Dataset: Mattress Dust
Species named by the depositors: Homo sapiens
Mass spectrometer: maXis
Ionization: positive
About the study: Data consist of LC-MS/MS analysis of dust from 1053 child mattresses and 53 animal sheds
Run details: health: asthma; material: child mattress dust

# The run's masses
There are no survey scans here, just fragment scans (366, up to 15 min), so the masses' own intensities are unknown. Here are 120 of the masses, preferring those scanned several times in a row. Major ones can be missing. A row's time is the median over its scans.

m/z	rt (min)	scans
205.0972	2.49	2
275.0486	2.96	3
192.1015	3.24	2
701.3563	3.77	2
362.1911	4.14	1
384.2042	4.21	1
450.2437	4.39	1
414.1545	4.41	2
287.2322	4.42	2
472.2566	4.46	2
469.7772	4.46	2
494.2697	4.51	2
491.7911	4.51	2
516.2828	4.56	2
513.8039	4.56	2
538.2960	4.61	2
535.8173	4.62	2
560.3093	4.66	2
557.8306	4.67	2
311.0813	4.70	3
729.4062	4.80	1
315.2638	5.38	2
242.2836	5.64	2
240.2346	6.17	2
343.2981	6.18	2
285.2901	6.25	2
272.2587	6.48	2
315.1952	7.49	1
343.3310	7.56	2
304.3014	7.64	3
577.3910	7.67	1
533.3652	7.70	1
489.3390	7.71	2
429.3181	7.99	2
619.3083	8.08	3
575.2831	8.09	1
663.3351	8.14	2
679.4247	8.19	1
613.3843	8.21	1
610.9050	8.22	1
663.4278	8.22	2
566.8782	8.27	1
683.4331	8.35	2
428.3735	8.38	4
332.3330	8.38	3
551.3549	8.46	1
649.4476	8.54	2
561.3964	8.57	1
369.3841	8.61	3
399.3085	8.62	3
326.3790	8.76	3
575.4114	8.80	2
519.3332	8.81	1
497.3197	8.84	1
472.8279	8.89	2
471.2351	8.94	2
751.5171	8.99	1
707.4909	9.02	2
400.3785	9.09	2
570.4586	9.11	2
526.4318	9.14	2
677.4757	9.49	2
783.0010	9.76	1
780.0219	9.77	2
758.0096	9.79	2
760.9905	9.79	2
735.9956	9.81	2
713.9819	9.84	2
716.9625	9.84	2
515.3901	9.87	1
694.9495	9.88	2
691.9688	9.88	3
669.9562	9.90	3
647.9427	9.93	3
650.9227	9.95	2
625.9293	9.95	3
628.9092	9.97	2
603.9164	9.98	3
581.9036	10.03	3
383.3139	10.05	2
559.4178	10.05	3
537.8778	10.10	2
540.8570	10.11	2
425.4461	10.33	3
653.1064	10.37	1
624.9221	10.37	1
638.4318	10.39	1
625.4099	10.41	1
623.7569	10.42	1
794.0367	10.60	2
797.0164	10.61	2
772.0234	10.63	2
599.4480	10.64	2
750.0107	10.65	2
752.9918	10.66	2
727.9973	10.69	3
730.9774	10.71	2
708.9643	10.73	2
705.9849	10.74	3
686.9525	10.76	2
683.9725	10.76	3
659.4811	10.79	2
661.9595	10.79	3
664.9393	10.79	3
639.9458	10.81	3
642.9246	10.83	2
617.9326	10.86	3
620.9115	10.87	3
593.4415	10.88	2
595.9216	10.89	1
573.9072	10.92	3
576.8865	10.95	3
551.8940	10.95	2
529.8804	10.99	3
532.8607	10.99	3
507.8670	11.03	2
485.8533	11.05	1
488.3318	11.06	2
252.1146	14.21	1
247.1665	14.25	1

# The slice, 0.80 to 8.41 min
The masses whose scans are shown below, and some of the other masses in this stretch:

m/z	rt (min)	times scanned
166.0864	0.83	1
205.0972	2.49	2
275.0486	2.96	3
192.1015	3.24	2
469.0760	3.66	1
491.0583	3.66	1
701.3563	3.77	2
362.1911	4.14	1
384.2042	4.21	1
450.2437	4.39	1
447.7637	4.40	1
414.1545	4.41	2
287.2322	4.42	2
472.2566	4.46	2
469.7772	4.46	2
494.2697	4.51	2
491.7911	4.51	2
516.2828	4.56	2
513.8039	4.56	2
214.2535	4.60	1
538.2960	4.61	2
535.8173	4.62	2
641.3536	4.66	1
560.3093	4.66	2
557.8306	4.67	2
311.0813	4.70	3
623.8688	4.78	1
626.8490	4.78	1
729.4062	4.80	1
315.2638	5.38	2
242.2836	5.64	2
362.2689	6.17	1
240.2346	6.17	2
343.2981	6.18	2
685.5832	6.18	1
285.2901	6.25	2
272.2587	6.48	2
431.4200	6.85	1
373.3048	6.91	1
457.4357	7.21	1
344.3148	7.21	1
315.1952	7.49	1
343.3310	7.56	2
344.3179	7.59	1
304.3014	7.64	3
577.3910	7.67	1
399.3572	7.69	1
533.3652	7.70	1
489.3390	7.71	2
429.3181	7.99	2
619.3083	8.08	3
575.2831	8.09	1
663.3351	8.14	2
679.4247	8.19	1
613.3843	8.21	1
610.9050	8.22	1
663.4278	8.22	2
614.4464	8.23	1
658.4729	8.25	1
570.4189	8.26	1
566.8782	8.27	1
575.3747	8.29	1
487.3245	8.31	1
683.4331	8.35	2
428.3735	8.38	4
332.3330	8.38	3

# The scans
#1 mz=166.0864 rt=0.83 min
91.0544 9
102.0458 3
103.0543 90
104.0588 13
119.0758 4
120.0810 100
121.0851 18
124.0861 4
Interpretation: [M+H]+ of C9H11NO2; a weak lead is Phenylalanine, NC(Cc1ccccc1)C(=O)O or something close to it. Estimated probability 0.53.
Ranked candidates for C9H11NO2 [M+H]+: Phenylalanine, NC(Cc1ccccc1)C(=O)O, p=35%; something else, p=65%
Assigned peaks: 91.0544 = C7H7+ loss of C2H5NO2; 103.0543 = C8H7+ loss of CH5NO2; 120.0810 = C8H10N+ loss of CH2O2

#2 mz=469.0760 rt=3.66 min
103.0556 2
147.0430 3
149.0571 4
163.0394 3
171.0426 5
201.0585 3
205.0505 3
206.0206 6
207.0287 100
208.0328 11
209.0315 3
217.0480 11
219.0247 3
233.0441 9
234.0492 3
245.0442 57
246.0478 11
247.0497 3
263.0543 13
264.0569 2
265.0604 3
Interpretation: [M+H]+, C23H16O11, O=C(O)c1cc(=O)c2c(OCC(O)COc3cccc4oc(C(=O)O)cc(=O)c34)cccc2o1, cromolyn [level 2].
Assigned peaks: 147.0430 = C9H7O2+; 207.0287 = C10H7O5+ from *Oc1cccc2oc(C(=O)O)cc(=O)c12; 217.0480 = C12H9O4+; 233.0441 = C12H9O5+; 245.0442 = C13H9O5+; 263.0543 = C13H11O6+ from *CC(O)COc1cccc2oc(C(=O)O)cc(=O)c12

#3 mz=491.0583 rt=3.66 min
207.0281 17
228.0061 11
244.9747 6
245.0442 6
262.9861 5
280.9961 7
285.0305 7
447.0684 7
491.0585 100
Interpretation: Elutes with scan 2, and together they fit one molecule, C23H16O11, as [M+H]+ there and [M+Na]+ here. [M+Na]+ of C23H16O11; best candidate, uncertain: cromolyn, O=C(O)c1cc(=O)c2c(OCC(O)COc3cccc4oc(C(=O)O)cc(=O)c34)cccc2o1. Estimated probability 0.55.
Ranked candidates for C23H16O11 [M+Na]+: cromolyn, O=C(O)c1cc(=O)c2c(OCC(O)COc3cccc4oc(C(=O)O)cc(=O)c34)cccc2o1, p=55%; O=C(O)c1cc(=O)c2cc(OCC(O)COc3cccc4oc(C(=O)O)cc(=O)c34)ccc2o1, p=18%; O=C(O)c1cc(=O)c2c(OCC(O)COc3cccc4c(=O)cc(C(=O)O)oc34)cccc2o1, p=4%; O=C(O)c1cc(=O)c2c(OCC(O)COc3cccc4occ(C(=O)O)c(=O)c34)cccc2o1, p=3%; something else, p=20%
Assigned peaks: 447.0684 = C22H16NaO9+ loss of CO2; 491.0585 = C23H16NaO11+ (precursor)

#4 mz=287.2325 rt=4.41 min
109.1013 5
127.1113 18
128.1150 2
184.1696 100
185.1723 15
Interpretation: [M+H]+ of C15H30N2O3, probably carboxymethyl-dimethyl-[3-(octanoylamino)propyl]azanium, CCCCCCCC(=O)NCCC[N+](C)(C)CC(=O)[O-]. Estimated probability 0.82.
Ranked candidates for C15H30N2O3 [M+H]+: carboxymethyl-dimethyl-[3-(octanoylamino)propyl]azanium, CCCCCCCC(=O)NCCC[N+](C)(C)CC(=O)[O-], p=82%; something else, p=18%
Assigned peaks: 109.1013 = C8H13+; 127.1113 = C8H15O+ from *C(=O)CCCCCCC; 184.1696 = C11H22NO+ from *CCCNC(=O)CCCCCCC

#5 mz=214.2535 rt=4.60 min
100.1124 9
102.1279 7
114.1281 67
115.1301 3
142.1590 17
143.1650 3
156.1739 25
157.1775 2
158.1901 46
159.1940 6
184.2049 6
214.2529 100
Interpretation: [M]+ of C14H32N, probably tributyl(ethyl)azanium, CCCC[N+](CC)(CCCC)CCCC. Estimated probability 0.70.
Ranked candidates for C14H32N [M]+: tributyl(ethyl)azanium, CCCC[N+](CC)(CCCC)CCCC, p=70%; something else, p=30%
Assigned peaks: 100.1124 = C6H14N+; 102.1279 = C6H16N+; 114.1281 = C7H16N+; 142.1590 = C9H20N+ loss of C5H12; 156.1739 = C10H22N+ loss of C4H10; 158.1901 = C10H24N+ loss of C4H8; 184.2049 = C12H26N+ loss of C2H6; 214.2529 = C14H32N+ (precursor)

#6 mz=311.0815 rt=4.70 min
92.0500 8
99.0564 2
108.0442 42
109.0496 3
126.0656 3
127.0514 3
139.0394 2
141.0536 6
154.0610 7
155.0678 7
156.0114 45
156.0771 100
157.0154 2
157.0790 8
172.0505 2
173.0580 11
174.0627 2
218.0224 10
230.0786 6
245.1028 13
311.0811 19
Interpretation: [M+H]+ of C12H14N4O4S, probably Sulfadimethoxine, COc1cc(NS(=O)(=O)c2ccc(N)cc2)nc(OC)n1. Estimated probability 0.78.
Ranked candidates for C12H14N4O4S [M+H]+: Sulfadimethoxine, COc1cc(NS(=O)(=O)c2ccc(N)cc2)nc(OC)n1, p=78%; sulphamoprine, COc1cc(OC)nc(NS(=O)(=O)c2ccc(N)cc2)n1, p=9%; Sulfadoxine, COc1ncnc(NS(=O)(=O)c2ccc(N)cc2)c1OC, p=5%; something else, p=8%
Assigned peaks: 92.0500 = C6H6N+ from *c1ccc(N)cc1; 108.0442 = C6H6NO+; 141.0536 = C7H9O3+; 154.0610 = C6H8N3O2+ from *Nc1cc(OC)nc(OC)n1; 156.0114 = C6H6NO2S+ from *S(=O)(=O)c1ccc(N)cc1; 156.0771 = C6H10N3O2+ from *Nc1cc(OC)nc(OC)n1; 218.0224 = C6H8N3O4S+ from *S(=O)(=O)Nc1cc(OC)nc(OC)n1; 245.1028 = C12H13N4O2+ loss of H2O2S; 311.0811 = C12H15N4O4S+ (precursor)

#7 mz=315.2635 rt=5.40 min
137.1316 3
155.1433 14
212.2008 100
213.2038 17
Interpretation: [M+H]+ of C17H34N2O3; best candidate, uncertain: 2-[3-(decanoylamino)propyl-dimethylazaniumyl]acetate, CCCCCCCCCC(=O)NCCC[N+](C)(C)CC(=O)[O-]. Estimated probability 0.54.
Ranked candidates for C17H34N2O3 [M+H]+: 2-[3-(decanoylamino)propyl-dimethylazaniumyl]acetate, CCCCCCCCCC(=O)NCCC[N+](C)(C)CC(=O)[O-], p=54%; something else, p=46%
Assigned peaks: 155.1433 = C10H19O+; 212.2008 = C13H26NO+

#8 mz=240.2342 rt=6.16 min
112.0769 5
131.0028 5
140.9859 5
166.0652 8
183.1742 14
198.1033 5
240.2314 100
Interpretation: Ion formula probably C15H30NO+. A better scan would help confirm this.

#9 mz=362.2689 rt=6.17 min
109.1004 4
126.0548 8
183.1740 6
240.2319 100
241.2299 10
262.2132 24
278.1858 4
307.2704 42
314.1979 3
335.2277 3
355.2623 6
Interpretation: Ion formula probably C20H37NNaO3+. This ion alone may not settle the call. Estimated probability 0.56.
Assigned peaks: 126.0548 = C6H8NO2+; 183.1740 = C12H23O+; 240.2319 = C15H30NO+

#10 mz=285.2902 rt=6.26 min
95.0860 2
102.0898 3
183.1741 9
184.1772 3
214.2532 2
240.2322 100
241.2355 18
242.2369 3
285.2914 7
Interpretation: [M+H]+ of C17H36N2O; probably N-[3-(Dimethylamino)propyl]dodecanamide, CCCCCCCCCCCC(=O)NCCCN(C)C or a near isomer. Estimated probability 0.90.
Assigned peaks: 183.1741 = C12H23O+; 240.2322 = C15H30NO+ loss of C2H7N; 285.2914 = C17H37N2O+ (precursor)

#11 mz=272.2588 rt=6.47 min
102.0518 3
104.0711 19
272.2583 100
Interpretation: Ion formula C16H34NO2+; adduct and structure open. Estimated probability 1.00.
Assigned peaks: 104.0711 = C4H10NO2+; 272.2583 = C16H34NO2+ (precursor)

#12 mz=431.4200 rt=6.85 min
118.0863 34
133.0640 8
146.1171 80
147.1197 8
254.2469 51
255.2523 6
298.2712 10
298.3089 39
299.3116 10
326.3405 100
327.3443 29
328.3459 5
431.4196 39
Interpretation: [M+H]+ of C25H54N2O3; probably CCCCCCCCCCCCCCCCN(CCO)CCCN(CCO)CCO or a near isomer. Estimated probability 0.71. Class: Organonitrogen compounds.
Assigned peaks: 118.0863 = C5H12NO2+; 146.1171 = C7H16NO2+; 298.3089 = C19H40NO+; 326.3405 = C21H44NO+; 431.4196 = C25H55N2O3+ (precursor)

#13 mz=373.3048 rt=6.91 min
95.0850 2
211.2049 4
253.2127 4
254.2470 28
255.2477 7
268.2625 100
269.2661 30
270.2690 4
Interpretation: Ion C20H41N2O4+, likely [M+H]+ of C20H40N2O4; structure open. A better scan would help confirm this. Estimated probability 0.75.
Ranked candidates for C20H40N2O4 [M+H]+: CCCCCCCCCCCCCC(=O)NCCN(CCO)CC(=O)O, p=39%; something else, p=61%
Assigned peaks: 254.2470 = C16H32NO+; 268.2625 = C17H34NO+

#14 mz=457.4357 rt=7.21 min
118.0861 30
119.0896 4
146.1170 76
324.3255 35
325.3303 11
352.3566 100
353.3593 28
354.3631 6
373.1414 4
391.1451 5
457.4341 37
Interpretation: [M+H]+ of C27H56N2O3; a weak lead is CCCCCCCCC=CCCCCCCCCN(CCO)CCCN(CCO)CCO or something close to it. Estimated probability 0.65.
Assigned peaks: 118.0861 = C5H12NO2+; 146.1170 = C7H16NO2+; 324.3255 = C21H42NO+; 352.3566 = C23H46NO+; 457.4341 = C27H57N2O3+ (precursor)

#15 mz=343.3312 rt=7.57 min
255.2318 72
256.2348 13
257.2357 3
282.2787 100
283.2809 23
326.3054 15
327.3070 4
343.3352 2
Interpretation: Ion C20H43N2O2+, likely [M+H]+ of C20H42N2O2; structure open. Estimated probability 0.97.
Assigned peaks: 255.2318 = C16H31O2+ loss of C4H12N2; 282.2787 = C18H36NO+ loss of C2H7NO; 326.3054 = C20H40NO2+ loss of NH3; 343.3352 = C20H43N2O2+ (precursor)

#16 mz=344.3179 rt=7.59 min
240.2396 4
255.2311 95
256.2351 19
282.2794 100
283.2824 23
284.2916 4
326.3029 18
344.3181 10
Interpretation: Ion formula probably C20H42NO3+. Estimated probability 0.74.
Assigned peaks: 255.2311 = C16H31O2+ loss of C4H11NO; 282.2794 = C18H36NO+ loss of C2H6O2; 284.2916 = C18H38NO+ loss of C2H4O2; 326.3029 = C20H40NO2+ loss of H2O; 344.3181 = C20H42NO3+ (precursor)

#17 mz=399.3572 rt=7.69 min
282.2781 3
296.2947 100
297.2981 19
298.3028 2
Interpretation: [M+H]+ of C23H46N2O3; probably pendecamaine, CCCCCCCCCCCCCCCC(=O)NCCC[N+](C)(C)CC(=O)[O-] or a near isomer. Estimated probability 0.80.
Assigned peaks: 296.2947 = C19H38NO+

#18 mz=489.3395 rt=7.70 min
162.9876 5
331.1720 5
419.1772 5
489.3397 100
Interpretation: Ion formula probably C24H50NaO8+. This ion alone may not settle the call.

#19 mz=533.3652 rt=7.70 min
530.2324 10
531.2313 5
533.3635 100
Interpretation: Ion formula C26H54NaO9+; adduct and structure open. This ion alone may not settle the call.

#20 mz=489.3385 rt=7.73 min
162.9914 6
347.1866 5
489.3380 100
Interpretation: Ion formula probably C24H50NaO8+. This ion alone may not settle the call.

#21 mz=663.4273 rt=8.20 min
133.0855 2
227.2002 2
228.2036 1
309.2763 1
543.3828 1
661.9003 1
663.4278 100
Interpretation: [M+Na]+ of C32H64O12; a weak lead is CCCCCCCCCCCC(=O)OCCOCCOCCOCCOCCOCCOCCOCCOCCOCCO or something close to it. A better scan would help confirm this. Estimated probability 0.57.
Assigned peaks: 227.2002 = C14H27O2+; 663.4278 = C32H64NaO12+ (precursor)

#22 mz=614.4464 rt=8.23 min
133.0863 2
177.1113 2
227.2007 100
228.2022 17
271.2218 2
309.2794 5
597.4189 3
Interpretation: [M+NH4]+ of C30H60O11; probably CCCCCCCCCCCC(=O)OCCOCCOCCOCCOCCOCCOCCOCCOCCO or a near isomer. Estimated probability 0.70.
Assigned peaks: 227.2007 = C14H27O2+; 309.2794 = C20H37O2+

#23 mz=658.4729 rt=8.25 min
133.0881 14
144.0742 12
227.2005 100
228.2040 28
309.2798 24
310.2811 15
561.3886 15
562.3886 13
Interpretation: Elutes with scan 21, and together they fit one molecule, C32H64O12, as [M+Na]+ there and [M+NH4]+ here. [M+NH4]+ of C32H64O12; a weak lead is CCCCCCCCCCCC(=O)OCCOCCOCCOCCOCCOCCOCCOCCOCCOCCO or something close to it. Estimated probability 0.70.
Assigned peaks: 227.2005 = C14H27O2+; 309.2798 = C20H37O2+; 562.3886 = C29H56NO9+

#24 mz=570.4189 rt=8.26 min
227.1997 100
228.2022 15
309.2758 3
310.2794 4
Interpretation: [M+NH4]+ of C28H56O10; probably CCCCCCCCCCCC(=O)OCCOCCOCCOCCOCCOCCOCCOCCO or a near isomer. Estimated probability 0.75.
Assigned peaks: 227.1997 = C14H27O2+

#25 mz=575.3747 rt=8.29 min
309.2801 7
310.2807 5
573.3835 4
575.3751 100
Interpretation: Appears at about the same time as scan 24, and the two masses fit one molecule, C28H56O10, as [M+NH4]+ there and [M+Na]+ here. That would make the ion C28H56NaO10+.

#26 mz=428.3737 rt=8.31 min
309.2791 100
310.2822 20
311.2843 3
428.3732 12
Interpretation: [M]+ of C25H50NO4; a weak lead is CCCCCCCCC=CCCCCCCCC(=O)OCC[N+](C)(CCO)CCO or something close to it. Estimated probability 0.59.
Assigned peaks: 309.2791 = C20H37O2+; 428.3732 = C25H50NO4+ (precursor)

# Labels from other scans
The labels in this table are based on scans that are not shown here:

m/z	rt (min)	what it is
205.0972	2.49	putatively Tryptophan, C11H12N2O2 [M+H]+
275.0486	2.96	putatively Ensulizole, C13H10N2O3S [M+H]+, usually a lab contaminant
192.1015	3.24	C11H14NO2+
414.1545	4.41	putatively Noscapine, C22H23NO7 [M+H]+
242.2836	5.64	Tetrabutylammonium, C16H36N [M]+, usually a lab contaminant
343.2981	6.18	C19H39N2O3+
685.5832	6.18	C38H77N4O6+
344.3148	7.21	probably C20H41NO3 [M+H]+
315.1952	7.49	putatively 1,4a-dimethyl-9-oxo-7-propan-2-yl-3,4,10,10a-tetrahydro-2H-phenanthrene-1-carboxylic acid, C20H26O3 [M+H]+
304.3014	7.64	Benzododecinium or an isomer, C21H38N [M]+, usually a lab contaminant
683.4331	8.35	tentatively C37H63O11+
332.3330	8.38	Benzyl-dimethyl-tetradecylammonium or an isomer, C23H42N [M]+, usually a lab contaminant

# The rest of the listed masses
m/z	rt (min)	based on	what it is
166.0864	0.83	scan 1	tentatively Phenylalanine or an isomer, C9H11NO2 [M+H]+
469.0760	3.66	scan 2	putatively cromolyn, C23H16O11 [M+H]+
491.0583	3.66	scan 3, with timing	probably [M+Na]+ of the molecule that gives 469.0760 (putatively cromolyn)
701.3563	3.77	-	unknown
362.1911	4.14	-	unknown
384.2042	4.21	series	probably a PEG-type polymer or detergent, in a series 44.026 Da apart in neutral mass
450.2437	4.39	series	probably a PEG-type polymer or detergent, in a series 44.026 Da apart in neutral mass
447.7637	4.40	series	probably a PEG-type polymer or detergent, in a series 44.026 Da apart in neutral mass
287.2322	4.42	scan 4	likely carboxymethyl-dimethyl-[3-(octanoylamino)propyl]azanium, C15H30N2O3 [M+H]+, usually a lab contaminant
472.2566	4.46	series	probably a PEG-type polymer or detergent, in a series 44.026 Da apart in neutral mass
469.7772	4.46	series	probably a PEG-type polymer or detergent, in a series 44.026 Da apart in neutral mass
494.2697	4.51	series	probably a PEG-type polymer or detergent, in a series 44.026 Da apart in neutral mass
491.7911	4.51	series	probably a PEG-type polymer or detergent, in a series 44.026 Da apart in neutral mass
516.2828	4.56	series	probably a PEG-type polymer or detergent, in a series 44.026 Da apart in neutral mass
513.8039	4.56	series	probably a PEG-type polymer or detergent, in a series 44.026 Da apart in neutral mass
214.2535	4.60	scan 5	likely tributyl(ethyl)azanium, C14H32N [M]+
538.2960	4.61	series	probably a PEG-type polymer or detergent, in a series 44.026 Da apart in neutral mass
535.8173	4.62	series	probably a PEG-type polymer or detergent, in a series 44.026 Da apart in neutral mass
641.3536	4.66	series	probably a PEG-type polymer or detergent, in a series 44.026 Da apart in neutral mass
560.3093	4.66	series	probably a PEG-type polymer or detergent, in a series 44.026 Da apart in neutral mass
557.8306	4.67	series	probably a PEG-type polymer or detergent, in a series 44.026 Da apart in neutral mass
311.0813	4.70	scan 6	likely Sulfadimethoxine, C12H14N4O4S [M+H]+, often an added standard
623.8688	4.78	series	probably a PEG-type polymer or detergent, in a series 44.026 Da apart in neutral mass
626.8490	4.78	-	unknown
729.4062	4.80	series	probably a PEG-type polymer or detergent, in a series 44.026 Da apart in neutral mass
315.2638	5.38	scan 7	tentatively 2-[3-(decanoylamino)propyl-dimethylazaniumyl]acetate, C17H34N2O3 [M+H]+, usually a lab contaminant
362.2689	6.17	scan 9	tentatively C20H37NNaO3+
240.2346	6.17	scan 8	tentatively C15H30NO+
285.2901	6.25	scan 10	likely N-[3-(Dimethylamino)propyl]dodecanamide or an isomer, C17H36N2O [M+H]+, usually a lab contaminant
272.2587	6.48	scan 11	C16H34NO2+
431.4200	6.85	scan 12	likely CCCCCCCCCCCCCCCCN(CCO)CCCN(CCO)CCO or an isomer, C25H54N2O3 [M+H]+
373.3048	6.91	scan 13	probably C20H40N2O4 [M+H]+
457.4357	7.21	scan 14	tentatively CCCCCCCCC=CCCCCCCCCN(CCO)CCCN(CCO)CCO or an isomer, C27H56N2O3 [M+H]+
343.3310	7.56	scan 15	probably C20H42N2O2 [M+H]+
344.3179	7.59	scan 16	tentatively C20H42NO3+
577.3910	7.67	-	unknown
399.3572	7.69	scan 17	likely pendecamaine or an isomer, C23H46N2O3 [M+H]+, usually a lab contaminant
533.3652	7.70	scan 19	probably C26H54NaO9+
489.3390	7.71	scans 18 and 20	tentatively C24H50NaO8+
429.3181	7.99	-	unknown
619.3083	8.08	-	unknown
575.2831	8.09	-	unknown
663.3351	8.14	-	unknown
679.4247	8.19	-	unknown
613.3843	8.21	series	probably a PEG-type polymer or detergent, in a series 44.026 Da apart in neutral mass
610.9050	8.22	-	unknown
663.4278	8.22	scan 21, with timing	probably [M+Na]+ of the molecule that gives 658.4729 (C32H64O12), usually a lab contaminant
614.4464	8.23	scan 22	likely CCCCCCCCCCCC(=O)OCCOCCOCCOCCOCCOCCOCCOCCOCCO or an isomer, C30H60O11 [M+NH4]+, usually a lab contaminant
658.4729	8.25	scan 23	tentatively CCCCCCCCCCCC(=O)OCCOCCOCCOCCOCCOCCOCCOCCOCCOCCO or an isomer, C32H64O12 [M+NH4]+, usually a lab contaminant
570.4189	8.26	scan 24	likely CCCCCCCCCCCC(=O)OCCOCCOCCOCCOCCOCCOCCOCCO or an isomer, C28H56O10 [M+NH4]+, usually a lab contaminant
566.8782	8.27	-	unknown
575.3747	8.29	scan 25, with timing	probably [M+Na]+ of the molecule that gives 570.4189 (likely CCCCCCCCCCCC(=O)OCCOCCOCCOCCOCCOCCOCCOCCO or an isomer), usually a lab contaminant
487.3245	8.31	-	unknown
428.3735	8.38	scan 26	tentatively CCCCCCCCC=CCCCCCCCC(=O)OCC[N+](C)(CCO)CCO or an isomer, C25H50NO4 [M]+, usually a lab contaminant

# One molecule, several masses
- At 3.66 min, 2 masses probably come from one molecule, putatively cromolyn (C23H16O11): 469.0760 [M+H]+ and 491.0583 [M+Na]+.
- At 8.25 min, 2 masses probably come from one molecule, tentatively CCCCCCCCCCCC(=O)OCCOCCOCCOCCOCCOCCOCCOCCOCCOCCO or an isomer (C32H64O12), usually a lab contaminant: 658.4729 [M+NH4]+ and 663.4278 [M+Na]+.
- At 8.26 min, 2 masses probably come from one molecule, likely CCCCCCCCCCCC(=O)OCCOCCOCCOCCOCCOCCOCCOCCO or an isomer (C28H56O10), usually a lab contaminant: 570.4189 [M+NH4]+ and 575.3747 [M+Na]+.